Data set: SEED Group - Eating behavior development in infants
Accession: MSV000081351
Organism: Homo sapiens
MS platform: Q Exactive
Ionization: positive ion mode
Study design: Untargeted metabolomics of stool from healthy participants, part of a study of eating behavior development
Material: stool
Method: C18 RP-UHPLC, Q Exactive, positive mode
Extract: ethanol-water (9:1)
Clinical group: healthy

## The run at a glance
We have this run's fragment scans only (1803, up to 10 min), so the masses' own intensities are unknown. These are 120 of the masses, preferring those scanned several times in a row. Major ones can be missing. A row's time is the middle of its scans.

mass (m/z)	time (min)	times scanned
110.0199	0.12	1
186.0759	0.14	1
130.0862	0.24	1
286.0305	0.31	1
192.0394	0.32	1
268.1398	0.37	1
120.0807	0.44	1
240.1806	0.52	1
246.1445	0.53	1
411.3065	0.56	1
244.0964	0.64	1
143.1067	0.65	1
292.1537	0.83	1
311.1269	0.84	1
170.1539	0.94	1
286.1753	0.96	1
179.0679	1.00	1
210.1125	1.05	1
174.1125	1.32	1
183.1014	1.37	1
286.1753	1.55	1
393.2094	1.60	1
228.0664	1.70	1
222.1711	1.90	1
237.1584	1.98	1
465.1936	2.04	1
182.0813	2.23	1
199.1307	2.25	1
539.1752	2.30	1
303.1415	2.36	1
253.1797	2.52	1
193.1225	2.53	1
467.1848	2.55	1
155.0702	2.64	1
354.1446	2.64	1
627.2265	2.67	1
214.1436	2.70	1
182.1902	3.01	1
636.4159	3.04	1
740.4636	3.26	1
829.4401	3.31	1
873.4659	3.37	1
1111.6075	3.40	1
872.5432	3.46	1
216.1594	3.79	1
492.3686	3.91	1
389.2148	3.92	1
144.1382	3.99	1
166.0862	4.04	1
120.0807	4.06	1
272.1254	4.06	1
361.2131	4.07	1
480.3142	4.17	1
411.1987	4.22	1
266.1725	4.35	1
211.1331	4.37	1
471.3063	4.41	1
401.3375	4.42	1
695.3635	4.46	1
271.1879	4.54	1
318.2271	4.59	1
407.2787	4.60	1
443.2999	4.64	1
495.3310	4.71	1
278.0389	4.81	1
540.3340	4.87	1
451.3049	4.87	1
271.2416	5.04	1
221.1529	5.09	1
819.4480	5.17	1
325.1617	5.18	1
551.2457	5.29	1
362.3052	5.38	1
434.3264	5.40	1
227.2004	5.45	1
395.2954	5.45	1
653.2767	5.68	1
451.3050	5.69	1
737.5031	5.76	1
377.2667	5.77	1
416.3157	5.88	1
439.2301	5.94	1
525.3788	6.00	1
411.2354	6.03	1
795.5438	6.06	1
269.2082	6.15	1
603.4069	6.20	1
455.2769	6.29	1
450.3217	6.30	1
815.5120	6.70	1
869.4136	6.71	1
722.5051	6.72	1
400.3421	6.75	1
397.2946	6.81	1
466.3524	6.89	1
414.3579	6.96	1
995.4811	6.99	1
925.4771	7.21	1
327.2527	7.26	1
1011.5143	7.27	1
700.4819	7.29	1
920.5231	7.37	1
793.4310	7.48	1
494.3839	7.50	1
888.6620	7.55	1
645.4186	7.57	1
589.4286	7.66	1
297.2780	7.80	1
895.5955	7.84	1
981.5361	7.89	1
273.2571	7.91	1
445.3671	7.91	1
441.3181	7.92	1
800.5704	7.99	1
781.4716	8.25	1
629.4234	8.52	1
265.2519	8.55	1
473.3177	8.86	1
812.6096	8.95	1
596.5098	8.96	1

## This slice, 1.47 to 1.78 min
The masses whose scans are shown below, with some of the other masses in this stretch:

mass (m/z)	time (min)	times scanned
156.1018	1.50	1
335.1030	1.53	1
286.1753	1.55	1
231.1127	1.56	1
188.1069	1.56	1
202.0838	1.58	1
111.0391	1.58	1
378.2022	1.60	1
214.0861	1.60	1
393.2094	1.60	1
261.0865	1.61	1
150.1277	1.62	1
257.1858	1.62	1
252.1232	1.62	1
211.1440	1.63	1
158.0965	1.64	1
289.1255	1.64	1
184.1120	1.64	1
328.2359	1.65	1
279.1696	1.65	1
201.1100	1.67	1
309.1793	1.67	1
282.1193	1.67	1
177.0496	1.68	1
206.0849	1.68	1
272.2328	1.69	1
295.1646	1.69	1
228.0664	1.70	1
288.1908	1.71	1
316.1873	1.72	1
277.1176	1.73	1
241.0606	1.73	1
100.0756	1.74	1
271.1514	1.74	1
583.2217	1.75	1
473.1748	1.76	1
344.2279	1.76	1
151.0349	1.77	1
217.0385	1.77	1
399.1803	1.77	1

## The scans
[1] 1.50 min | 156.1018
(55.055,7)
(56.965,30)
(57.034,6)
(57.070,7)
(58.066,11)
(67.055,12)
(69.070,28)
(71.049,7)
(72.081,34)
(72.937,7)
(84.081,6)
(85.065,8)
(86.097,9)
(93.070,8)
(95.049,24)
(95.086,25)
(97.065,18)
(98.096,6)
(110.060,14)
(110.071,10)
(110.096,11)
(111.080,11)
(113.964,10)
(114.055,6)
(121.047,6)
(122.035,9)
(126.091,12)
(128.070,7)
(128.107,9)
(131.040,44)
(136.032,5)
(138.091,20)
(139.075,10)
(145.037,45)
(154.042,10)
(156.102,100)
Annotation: The ion is C8H14NO2+.
Fragment ions: 55.055 C4H7+; 57.034 C3H5O+ loss of C5H9NO; 57.070 C4H9+ loss of C4H5NO2; 58.066 C3H8N+ loss of C5H6O2; 67.055 C5H7+ loss of C3H7NO2; 69.070 C5H9+ loss of C3H5NO2; 71.049 C4H7O+ loss of C4H7NO; 72.081 C4H10N+ loss of C4H4O2; 84.081 C5H10N+ loss of C3H4O2; 85.065 C5H9O+ loss of C3H5NO; 86.097 C5H12N+ loss of C3H2O2; 93.070 C7H9+ loss of CH5NO2; 95.049 C6H7O+ loss of C2H7NO; 95.086 C7H11+ loss of CH3NO2; 97.065 C6H9O+ loss of C2H5NO; 98.096 C6H12N+ loss of C2H2O2; 110.060 C6H8NO+ loss of C2H6O; 110.096 C7H12N+ loss of CH2O2; 111.080 C7H11O+ loss of CH3NO; 114.055 C5H8NO2+ loss of C3H6; 126.091 C7H12NO+ loss of CH2O; 128.070 C6H10NO2+ loss of C2H4; 128.107 C7H14NO+ loss of CO; 138.091 C8H12NO+ loss of H2O; 139.075 C8H11O2+ loss of NH3; 156.102 C8H14NO2+ (precursor)

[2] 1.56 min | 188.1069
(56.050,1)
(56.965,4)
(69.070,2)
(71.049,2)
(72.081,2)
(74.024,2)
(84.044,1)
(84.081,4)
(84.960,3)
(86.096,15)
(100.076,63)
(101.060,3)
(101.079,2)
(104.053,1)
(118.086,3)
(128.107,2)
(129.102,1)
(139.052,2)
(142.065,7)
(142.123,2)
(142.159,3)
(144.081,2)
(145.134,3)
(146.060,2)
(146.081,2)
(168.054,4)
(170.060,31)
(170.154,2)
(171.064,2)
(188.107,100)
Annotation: Best ion formula, uncertain: C12H14NO+.
Fragment ions: 84.081 C5H10N+; 100.076 C5H10NO+ loss of C7H4; 142.065 C10H8N+ loss of C2H6O; 188.107 C12H14NO+ (precursor)

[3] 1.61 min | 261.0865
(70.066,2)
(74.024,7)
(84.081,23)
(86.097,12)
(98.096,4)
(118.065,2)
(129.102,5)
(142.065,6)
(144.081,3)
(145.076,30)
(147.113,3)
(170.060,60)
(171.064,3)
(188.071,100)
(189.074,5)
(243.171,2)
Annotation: Likely O=C(O)C1Cc2c([nH]c3ccccc23)C(C(=O)O)N1 (C13H12N2O4, [M+H]+).
Ranked candidates for C13H12N2O4 [M+H]+: 0.71 O=C(O)C1Cc2c([nH]c3ccccc23)C(C(=O)O)N1; 0.29 none of these
Fragment ions: 74.024 C2H4NO2+; 142.065 C10H8N+; 145.076 C9H9N2+; 170.060 C11H8NO+ loss of C2H5NO3; 188.071 C11H10NO2+ loss of C2H3NO2

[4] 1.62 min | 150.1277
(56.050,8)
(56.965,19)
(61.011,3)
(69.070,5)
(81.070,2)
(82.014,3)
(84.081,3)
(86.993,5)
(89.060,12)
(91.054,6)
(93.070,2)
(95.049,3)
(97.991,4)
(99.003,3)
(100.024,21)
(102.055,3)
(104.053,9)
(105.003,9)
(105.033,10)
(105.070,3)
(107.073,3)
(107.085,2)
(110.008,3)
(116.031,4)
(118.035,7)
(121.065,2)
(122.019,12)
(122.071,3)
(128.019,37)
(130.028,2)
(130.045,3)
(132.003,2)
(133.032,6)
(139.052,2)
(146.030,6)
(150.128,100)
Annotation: Best ion formula, uncertain: C10H16N+. The call may need more than this one scan.

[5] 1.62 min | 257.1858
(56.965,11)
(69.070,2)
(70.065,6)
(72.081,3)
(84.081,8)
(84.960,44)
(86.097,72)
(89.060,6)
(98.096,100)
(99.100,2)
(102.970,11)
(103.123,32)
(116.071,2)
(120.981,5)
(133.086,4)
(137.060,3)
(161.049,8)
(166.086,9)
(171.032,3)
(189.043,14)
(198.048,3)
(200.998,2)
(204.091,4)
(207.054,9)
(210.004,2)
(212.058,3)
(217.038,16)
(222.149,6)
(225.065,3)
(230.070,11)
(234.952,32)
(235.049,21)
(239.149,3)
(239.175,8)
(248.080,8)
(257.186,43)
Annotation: Best ion formula, uncertain: C13H25N2O3+.
Fragment ions: 70.065 C4H8N+; 84.081 C5H10N+; 86.097 C5H12N+; 98.096 C6H12N+; 103.123 C5H15N2+; 222.149 C13H20NO2+ loss of H2O + NH3; 239.175 C13H23N2O2+ loss of H2O; 257.186 C13H25N2O3+ (precursor)

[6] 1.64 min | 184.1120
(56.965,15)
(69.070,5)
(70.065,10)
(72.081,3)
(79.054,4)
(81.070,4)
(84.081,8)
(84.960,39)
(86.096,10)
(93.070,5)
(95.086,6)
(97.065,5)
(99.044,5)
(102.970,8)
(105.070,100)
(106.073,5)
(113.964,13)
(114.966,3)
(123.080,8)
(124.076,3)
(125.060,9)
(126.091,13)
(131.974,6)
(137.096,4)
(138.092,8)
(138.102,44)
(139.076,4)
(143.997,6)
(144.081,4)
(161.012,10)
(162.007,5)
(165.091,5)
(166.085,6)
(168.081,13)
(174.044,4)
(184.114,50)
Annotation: C13H14N+; most likely C13H14N as [M]+. No structure assigned.

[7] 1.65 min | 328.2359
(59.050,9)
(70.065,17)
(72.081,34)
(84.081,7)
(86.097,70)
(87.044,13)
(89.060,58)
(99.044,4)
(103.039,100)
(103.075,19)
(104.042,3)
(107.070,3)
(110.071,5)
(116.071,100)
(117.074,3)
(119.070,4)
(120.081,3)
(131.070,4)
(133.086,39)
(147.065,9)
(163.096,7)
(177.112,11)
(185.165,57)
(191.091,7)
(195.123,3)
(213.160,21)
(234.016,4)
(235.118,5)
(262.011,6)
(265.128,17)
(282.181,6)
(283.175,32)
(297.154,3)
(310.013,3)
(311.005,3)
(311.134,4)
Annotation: By mass alone: 116.071 C5H10NO2+, 103.039 C4H7O3+, 89.060 C4H9O2+, 87.044 C4H7O2+, 86.097 C5H12N+, 84.081 C5H10N+, 72.081 C4H10N+, 70.065 C4H8N+, 59.050 C3H7O+. Often a marker: 89.060 (polyethylene glycol unit), 86.097 (leucine or isoleucine immonium), 70.065 (proline immonium); isomers are possible. No confident formula. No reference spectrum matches.

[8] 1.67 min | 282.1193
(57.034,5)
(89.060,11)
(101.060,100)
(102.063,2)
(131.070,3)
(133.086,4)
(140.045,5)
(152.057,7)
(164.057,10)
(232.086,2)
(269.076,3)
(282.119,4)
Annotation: C11H16N5O4+; most likely C11H15N5O4 as [M+H]+. No structure assigned. Likely class: Imidazopyrimidines.
Ranked candidates for C11H15N5O4 [M+H]+: 0.43 2-[(2-amino-6-oxo-1H-purin-9-yl)methoxy]ethyl propanoate, CCC(=O)OCCOCn1cnc2c(=O)[nH]c(N)nc21; 0.03 4-[(2-amino-6-oxo-1H-purin-9-yl)methoxy]-5-hydroxypentanal, Nc1nc2c(ncn2COC(CO)CCC=O)c(=O)[nH]1; 0.54 none of these
Fragment ions: 57.034 C3H5O+; 89.060 C4H9O2+; 101.060 C5H9O2+; 133.086 C6H13O3+; 140.045 C5H6N3O2+; 152.057 C5H6N5O+; 164.057 C6H6N5O+; 282.119 C11H16N5O4+ (precursor)

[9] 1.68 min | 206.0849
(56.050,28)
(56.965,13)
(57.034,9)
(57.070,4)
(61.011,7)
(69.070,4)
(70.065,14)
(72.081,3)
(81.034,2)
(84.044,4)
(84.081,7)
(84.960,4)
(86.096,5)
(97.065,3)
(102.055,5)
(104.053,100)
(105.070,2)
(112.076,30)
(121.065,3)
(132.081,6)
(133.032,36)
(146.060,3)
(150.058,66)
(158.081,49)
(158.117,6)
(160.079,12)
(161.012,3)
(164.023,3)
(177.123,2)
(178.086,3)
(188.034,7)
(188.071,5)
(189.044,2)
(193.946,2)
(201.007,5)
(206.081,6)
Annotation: C8H15NO3S, [M+H]+, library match (level 2). SMILES CCC(=O)NC(CCSC)C(=O)O.
Fragment ions: 56.050 C3H6N+; 57.034 C3H5O+; 61.011 C2H5S+; 102.055 C4H8NO2+; 104.053 C4H10NS+; 112.076 C6H10NO+ loss of C2H6O2S; 133.032 C5H9O2S+ (*C(CCSC)C(=O)O); 150.058 C5H12NO2S+ (*NC(CCSC)C(=O)O); 158.081 C7H12NO3+ loss of CH4S; 160.079 C7H14NOS+ loss of CH2O2

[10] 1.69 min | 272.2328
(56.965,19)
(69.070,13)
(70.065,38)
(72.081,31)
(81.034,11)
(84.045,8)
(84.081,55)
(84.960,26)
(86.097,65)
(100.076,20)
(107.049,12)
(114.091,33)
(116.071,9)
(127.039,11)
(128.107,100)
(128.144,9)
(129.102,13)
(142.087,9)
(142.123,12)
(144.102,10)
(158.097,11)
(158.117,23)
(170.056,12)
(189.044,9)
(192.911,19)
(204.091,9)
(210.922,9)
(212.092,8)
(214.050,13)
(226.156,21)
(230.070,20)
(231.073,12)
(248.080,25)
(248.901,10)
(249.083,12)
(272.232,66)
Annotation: Best ion formula, uncertain: C14H30N3O2+.
Fragment ions: 69.070 C5H9+; 70.065 C4H8N+; 72.081 C4H10N+; 81.034 C5H5O+; 84.045 C4H6NO+; 84.081 C5H10N+; 86.097 C5H12N+; 100.076 C5H10NO+; 107.049 C7H7O+; 114.091 C6H12NO+; 116.071 C5H10NO2+; 128.107 C7H14NO+; 128.144 C8H18N+; 129.102 C6H13N2O+; 142.087 C7H12NO2+; 142.123 C8H16NO+; 144.102 C7H14NO2+; 158.117 C8H16NO2+; 272.232 C14H30N3O2+ (precursor)

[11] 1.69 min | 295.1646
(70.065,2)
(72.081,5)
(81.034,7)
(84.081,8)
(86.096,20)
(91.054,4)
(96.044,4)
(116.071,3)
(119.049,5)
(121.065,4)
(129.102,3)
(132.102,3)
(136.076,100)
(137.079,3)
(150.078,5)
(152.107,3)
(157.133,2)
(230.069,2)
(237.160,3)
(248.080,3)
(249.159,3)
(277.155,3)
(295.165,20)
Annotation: H-Tyr-Ile-OH, CCC(C)C(NC(=O)C(N)Cc1ccc(O)cc1)C(=O)O or a close isomer (C15H22N2O4, [M+H]+). Likely class: Carboxylic acids and derivatives.
Ranked candidates for C15H22N2O4 [M+H]+: 0.16 H-Tyr-Ile-OH, CCC(C)C(NC(=O)C(N)Cc1ccc(O)cc1)C(=O)O; 0.09 H-Tyr-Leu-OH, CC(C)CC(NC(=O)C(N)Cc1ccc(O)cc1)C(=O)O; 0.75 none of these
Fragment ions: 72.081 C4H10N+; 81.034 C5H5O+; 84.081 C5H10N+; 86.096 C5H12N+; 96.044 C5H6NO+; 119.049 C8H7O+; 121.065 C8H9O+; 136.076 C8H10NO+; 295.165 C15H23N2O4+ (precursor)

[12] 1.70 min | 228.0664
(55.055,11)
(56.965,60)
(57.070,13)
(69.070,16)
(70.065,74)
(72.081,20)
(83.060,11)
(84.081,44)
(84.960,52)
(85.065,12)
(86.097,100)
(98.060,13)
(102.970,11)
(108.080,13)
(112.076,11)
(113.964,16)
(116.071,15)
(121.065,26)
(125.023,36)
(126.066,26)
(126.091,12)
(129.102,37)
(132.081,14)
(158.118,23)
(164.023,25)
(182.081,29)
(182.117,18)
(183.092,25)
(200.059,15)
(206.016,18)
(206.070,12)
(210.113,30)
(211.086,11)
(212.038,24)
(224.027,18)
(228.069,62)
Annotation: Comes out with scan 9, and the two masses fit one molecule, C8H15NO3S, as [M+H]+ there and [M+Na]+ here. Going by this scan only: By mass alone: 126.066 C5H8N3O+, 83.060 C4H7N2+, 72.081 C4H10N+, 70.065 C4H8N+. Often a marker: 70.065 (proline immonium); isomers are possible. No confident formula. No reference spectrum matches.

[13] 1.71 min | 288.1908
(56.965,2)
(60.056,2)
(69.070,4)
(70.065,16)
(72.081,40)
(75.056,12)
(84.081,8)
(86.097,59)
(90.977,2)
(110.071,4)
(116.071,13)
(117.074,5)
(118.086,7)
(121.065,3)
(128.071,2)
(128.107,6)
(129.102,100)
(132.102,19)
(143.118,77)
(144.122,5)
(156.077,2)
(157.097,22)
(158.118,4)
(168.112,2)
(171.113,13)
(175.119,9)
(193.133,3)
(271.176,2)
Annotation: C13H26N3O4+; most likely C13H25N3O4 as [M+H]+. No structure assigned.
Ranked candidates for C13H25N3O4 [M+H]+: 0.07 Gly-Ile-Val, CCC(C)C(NC(=O)CN)C(=O)NC(C(=O)O)C(C)C; 0.06 Gly-Val-Ile, CCC(C)C(NC(=O)C(NC(=O)CN)C(C)C)C(=O)O; 0.87 none of these
Fragment ions: 70.065 C4H8N+; 72.081 C4H10N+; 75.056 C2H7N2O+; 84.081 C5H10N+; 86.097 C5H12N+; 110.071 C5H8N3+; 116.071 C5H10NO2+; 118.086 C5H12NO2+; 128.107 C7H14NO+; 129.102 C6H13N2O+; 132.102 C6H14NO2+; 143.118 C7H15N2O+; 157.097 C7H13N2O2+; 171.113 C8H15N2O2+

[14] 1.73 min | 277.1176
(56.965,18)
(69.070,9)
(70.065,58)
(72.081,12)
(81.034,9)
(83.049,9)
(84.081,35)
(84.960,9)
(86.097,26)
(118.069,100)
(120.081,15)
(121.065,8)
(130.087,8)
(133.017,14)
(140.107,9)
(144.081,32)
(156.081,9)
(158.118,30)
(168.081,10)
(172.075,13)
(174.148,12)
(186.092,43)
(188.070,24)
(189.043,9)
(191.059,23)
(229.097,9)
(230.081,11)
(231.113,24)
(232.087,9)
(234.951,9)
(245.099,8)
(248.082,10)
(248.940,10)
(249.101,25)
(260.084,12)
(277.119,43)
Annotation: Best ion formula, uncertain: C14H17N2O4+.
Ranked candidates for C14H16N2O4 [M+H]+: 0.21 CC(=O)NC(=Cc1ccccc1)C(=O)NC(C)C(=O)O; 0.79 none of these
Fragment ions: 69.070 C5H9+; 70.065 C4H8N+; 72.081 C4H10N+; 81.034 C5H5O+; 83.049 C5H7O+; 84.081 C5H10N+; 86.097 C5H12N+; 120.081 C8H10N+; 121.065 C8H9O+; 130.087 C6H12NO2+; 140.107 C8H14NO+; 144.081 C10H10N+; 156.081 C11H10N+; 168.081 C12H10N+; 172.075 C11H10NO+; 186.092 C12H12NO+ loss of C2H5NO3; 188.070 C11H10NO2+ loss of C3H7NO2; 229.097 C13H13N2O2+ loss of CH4O2; 230.081 C13H12NO3+ loss of CH5NO; 231.113 C13H15N2O2+ loss of CH2O2; 277.119 C14H17N2O4+ (precursor)

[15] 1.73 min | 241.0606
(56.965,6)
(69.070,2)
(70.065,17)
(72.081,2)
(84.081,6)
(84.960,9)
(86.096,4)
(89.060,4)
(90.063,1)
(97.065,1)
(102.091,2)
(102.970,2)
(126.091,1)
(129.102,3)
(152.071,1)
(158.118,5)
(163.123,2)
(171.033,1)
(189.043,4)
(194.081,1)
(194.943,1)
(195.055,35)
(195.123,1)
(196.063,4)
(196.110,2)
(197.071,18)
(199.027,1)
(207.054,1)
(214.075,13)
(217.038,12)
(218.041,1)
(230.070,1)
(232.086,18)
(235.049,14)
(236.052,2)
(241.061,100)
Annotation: Tentatively Doqualast, O=C(O)c1ccc2nc3ccccn3c(=O)c2c1 (C13H8N2O3, [M+H]+).

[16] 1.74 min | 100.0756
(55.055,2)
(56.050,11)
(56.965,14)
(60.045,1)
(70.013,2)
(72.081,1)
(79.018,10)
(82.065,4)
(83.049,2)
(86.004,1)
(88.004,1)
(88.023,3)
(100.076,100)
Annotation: The ion is C5H10NO+. Another ion of the same compound would help confirm this.

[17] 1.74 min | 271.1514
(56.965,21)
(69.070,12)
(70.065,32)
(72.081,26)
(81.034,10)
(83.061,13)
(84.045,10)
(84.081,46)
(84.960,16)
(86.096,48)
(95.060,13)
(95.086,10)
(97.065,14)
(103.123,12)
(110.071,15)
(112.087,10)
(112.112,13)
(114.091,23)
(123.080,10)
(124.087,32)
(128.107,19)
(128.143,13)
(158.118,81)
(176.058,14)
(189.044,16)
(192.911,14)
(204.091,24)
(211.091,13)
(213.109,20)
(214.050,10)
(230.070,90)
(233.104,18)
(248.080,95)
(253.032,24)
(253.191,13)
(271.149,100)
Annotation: By mass alone: 128.143 C8H18N+, 112.112 C7H14N+, 103.123 C5H15N2+, 95.086 C7H11+, 95.060 C5H7N2+, 86.096 C5H12N+, 84.081 C5H10N+, 84.045 C4H6NO+, 83.061 C4H7N2+, 72.081 C4H10N+, 70.065 C4H8N+, 69.070 C5H9+. Often a marker: 86.096 (leucine or isoleucine immonium), 84.081 (lysine or pipecolate immonium), 70.065 (proline immonium); isomers are possible. No confident formula. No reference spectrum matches.

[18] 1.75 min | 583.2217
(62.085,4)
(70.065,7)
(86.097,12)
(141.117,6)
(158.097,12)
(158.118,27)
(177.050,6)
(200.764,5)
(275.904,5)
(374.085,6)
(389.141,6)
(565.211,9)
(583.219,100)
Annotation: Losses from the precursor: H2O to 565.211. By mass alone: 158.097 C11H12N+, 86.097 C5H12N+, 70.065 C4H8N+. Often a marker: 86.097 (leucine or isoleucine immonium), 70.065 (proline immonium); isomers are possible. Ranked ion formulas (unconfirmed): C37H31N2O5+ 0.44; C29H35N4O7S+ 0.18. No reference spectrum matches.

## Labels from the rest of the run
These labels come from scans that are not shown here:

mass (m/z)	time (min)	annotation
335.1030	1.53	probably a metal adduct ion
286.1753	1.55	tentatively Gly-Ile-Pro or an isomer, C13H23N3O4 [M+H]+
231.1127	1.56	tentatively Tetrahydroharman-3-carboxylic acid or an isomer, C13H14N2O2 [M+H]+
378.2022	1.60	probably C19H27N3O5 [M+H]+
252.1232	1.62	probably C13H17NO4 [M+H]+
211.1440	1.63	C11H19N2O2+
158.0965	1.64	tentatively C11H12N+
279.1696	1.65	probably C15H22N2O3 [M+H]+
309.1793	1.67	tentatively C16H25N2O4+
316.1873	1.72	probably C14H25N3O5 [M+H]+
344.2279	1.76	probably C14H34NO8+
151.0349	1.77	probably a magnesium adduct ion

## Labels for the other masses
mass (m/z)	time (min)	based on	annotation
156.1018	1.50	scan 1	C8H14NO2+
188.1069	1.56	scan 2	tentatively C12H14NO+
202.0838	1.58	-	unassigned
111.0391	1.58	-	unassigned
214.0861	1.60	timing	probably [M+H-NH3]+ of the molecule that gives 231.1127 (tentatively Tetrahydroharman-3-carboxylic acid or an isomer)
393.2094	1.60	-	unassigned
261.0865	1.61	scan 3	likely O=C(O)C1Cc2c([nH]c3ccccc23)C(C(=O)O)N1, C13H12N2O4 [M+H]+
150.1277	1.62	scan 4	tentatively C10H16N+
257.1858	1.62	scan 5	tentatively C13H25N2O3+
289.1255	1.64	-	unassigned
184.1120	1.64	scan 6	probably C13H14N [M]+
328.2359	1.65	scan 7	unassigned
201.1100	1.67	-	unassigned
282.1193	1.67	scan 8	probably C11H15N5O4 [M+H]+
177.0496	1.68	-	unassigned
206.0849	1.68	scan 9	putatively CCC(=O)NC(CCSC)C(=O)O, C8H15NO3S [M+H]+
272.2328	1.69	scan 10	tentatively C14H30N3O2+
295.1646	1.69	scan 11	H-Tyr-Ile-OH or an isomer, C15H22N2O4 [M+H]+
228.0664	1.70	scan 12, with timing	probably [M+Na]+ of the molecule that gives 206.0849 (putatively CCC(=O)NC(CCSC)C(=O)O)
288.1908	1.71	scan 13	probably C13H25N3O4 [M+H]+
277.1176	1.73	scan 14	tentatively C14H17N2O4+
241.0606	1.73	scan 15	tentatively Doqualast, C13H8N2O3 [M+H]+
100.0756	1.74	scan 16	probably C5H10NO+
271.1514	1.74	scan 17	unassigned
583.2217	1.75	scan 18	unassigned
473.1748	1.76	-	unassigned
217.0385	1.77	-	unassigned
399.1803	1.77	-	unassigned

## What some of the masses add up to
- At 1.56 min, 2 masses probably come from one molecule, tentatively Tetrahydroharman-3-carboxylic acid or an isomer (C13H14N2O2): 231.1127 [M+H]+ and 214.0861 [M+H-NH3]+.
- At 1.68 min, 2 masses probably come from one molecule, putatively CCC(=O)NC(CCSC)C(=O)O (C8H15NO3S): 206.0849 [M+H]+ and 228.0664 [M+Na]+.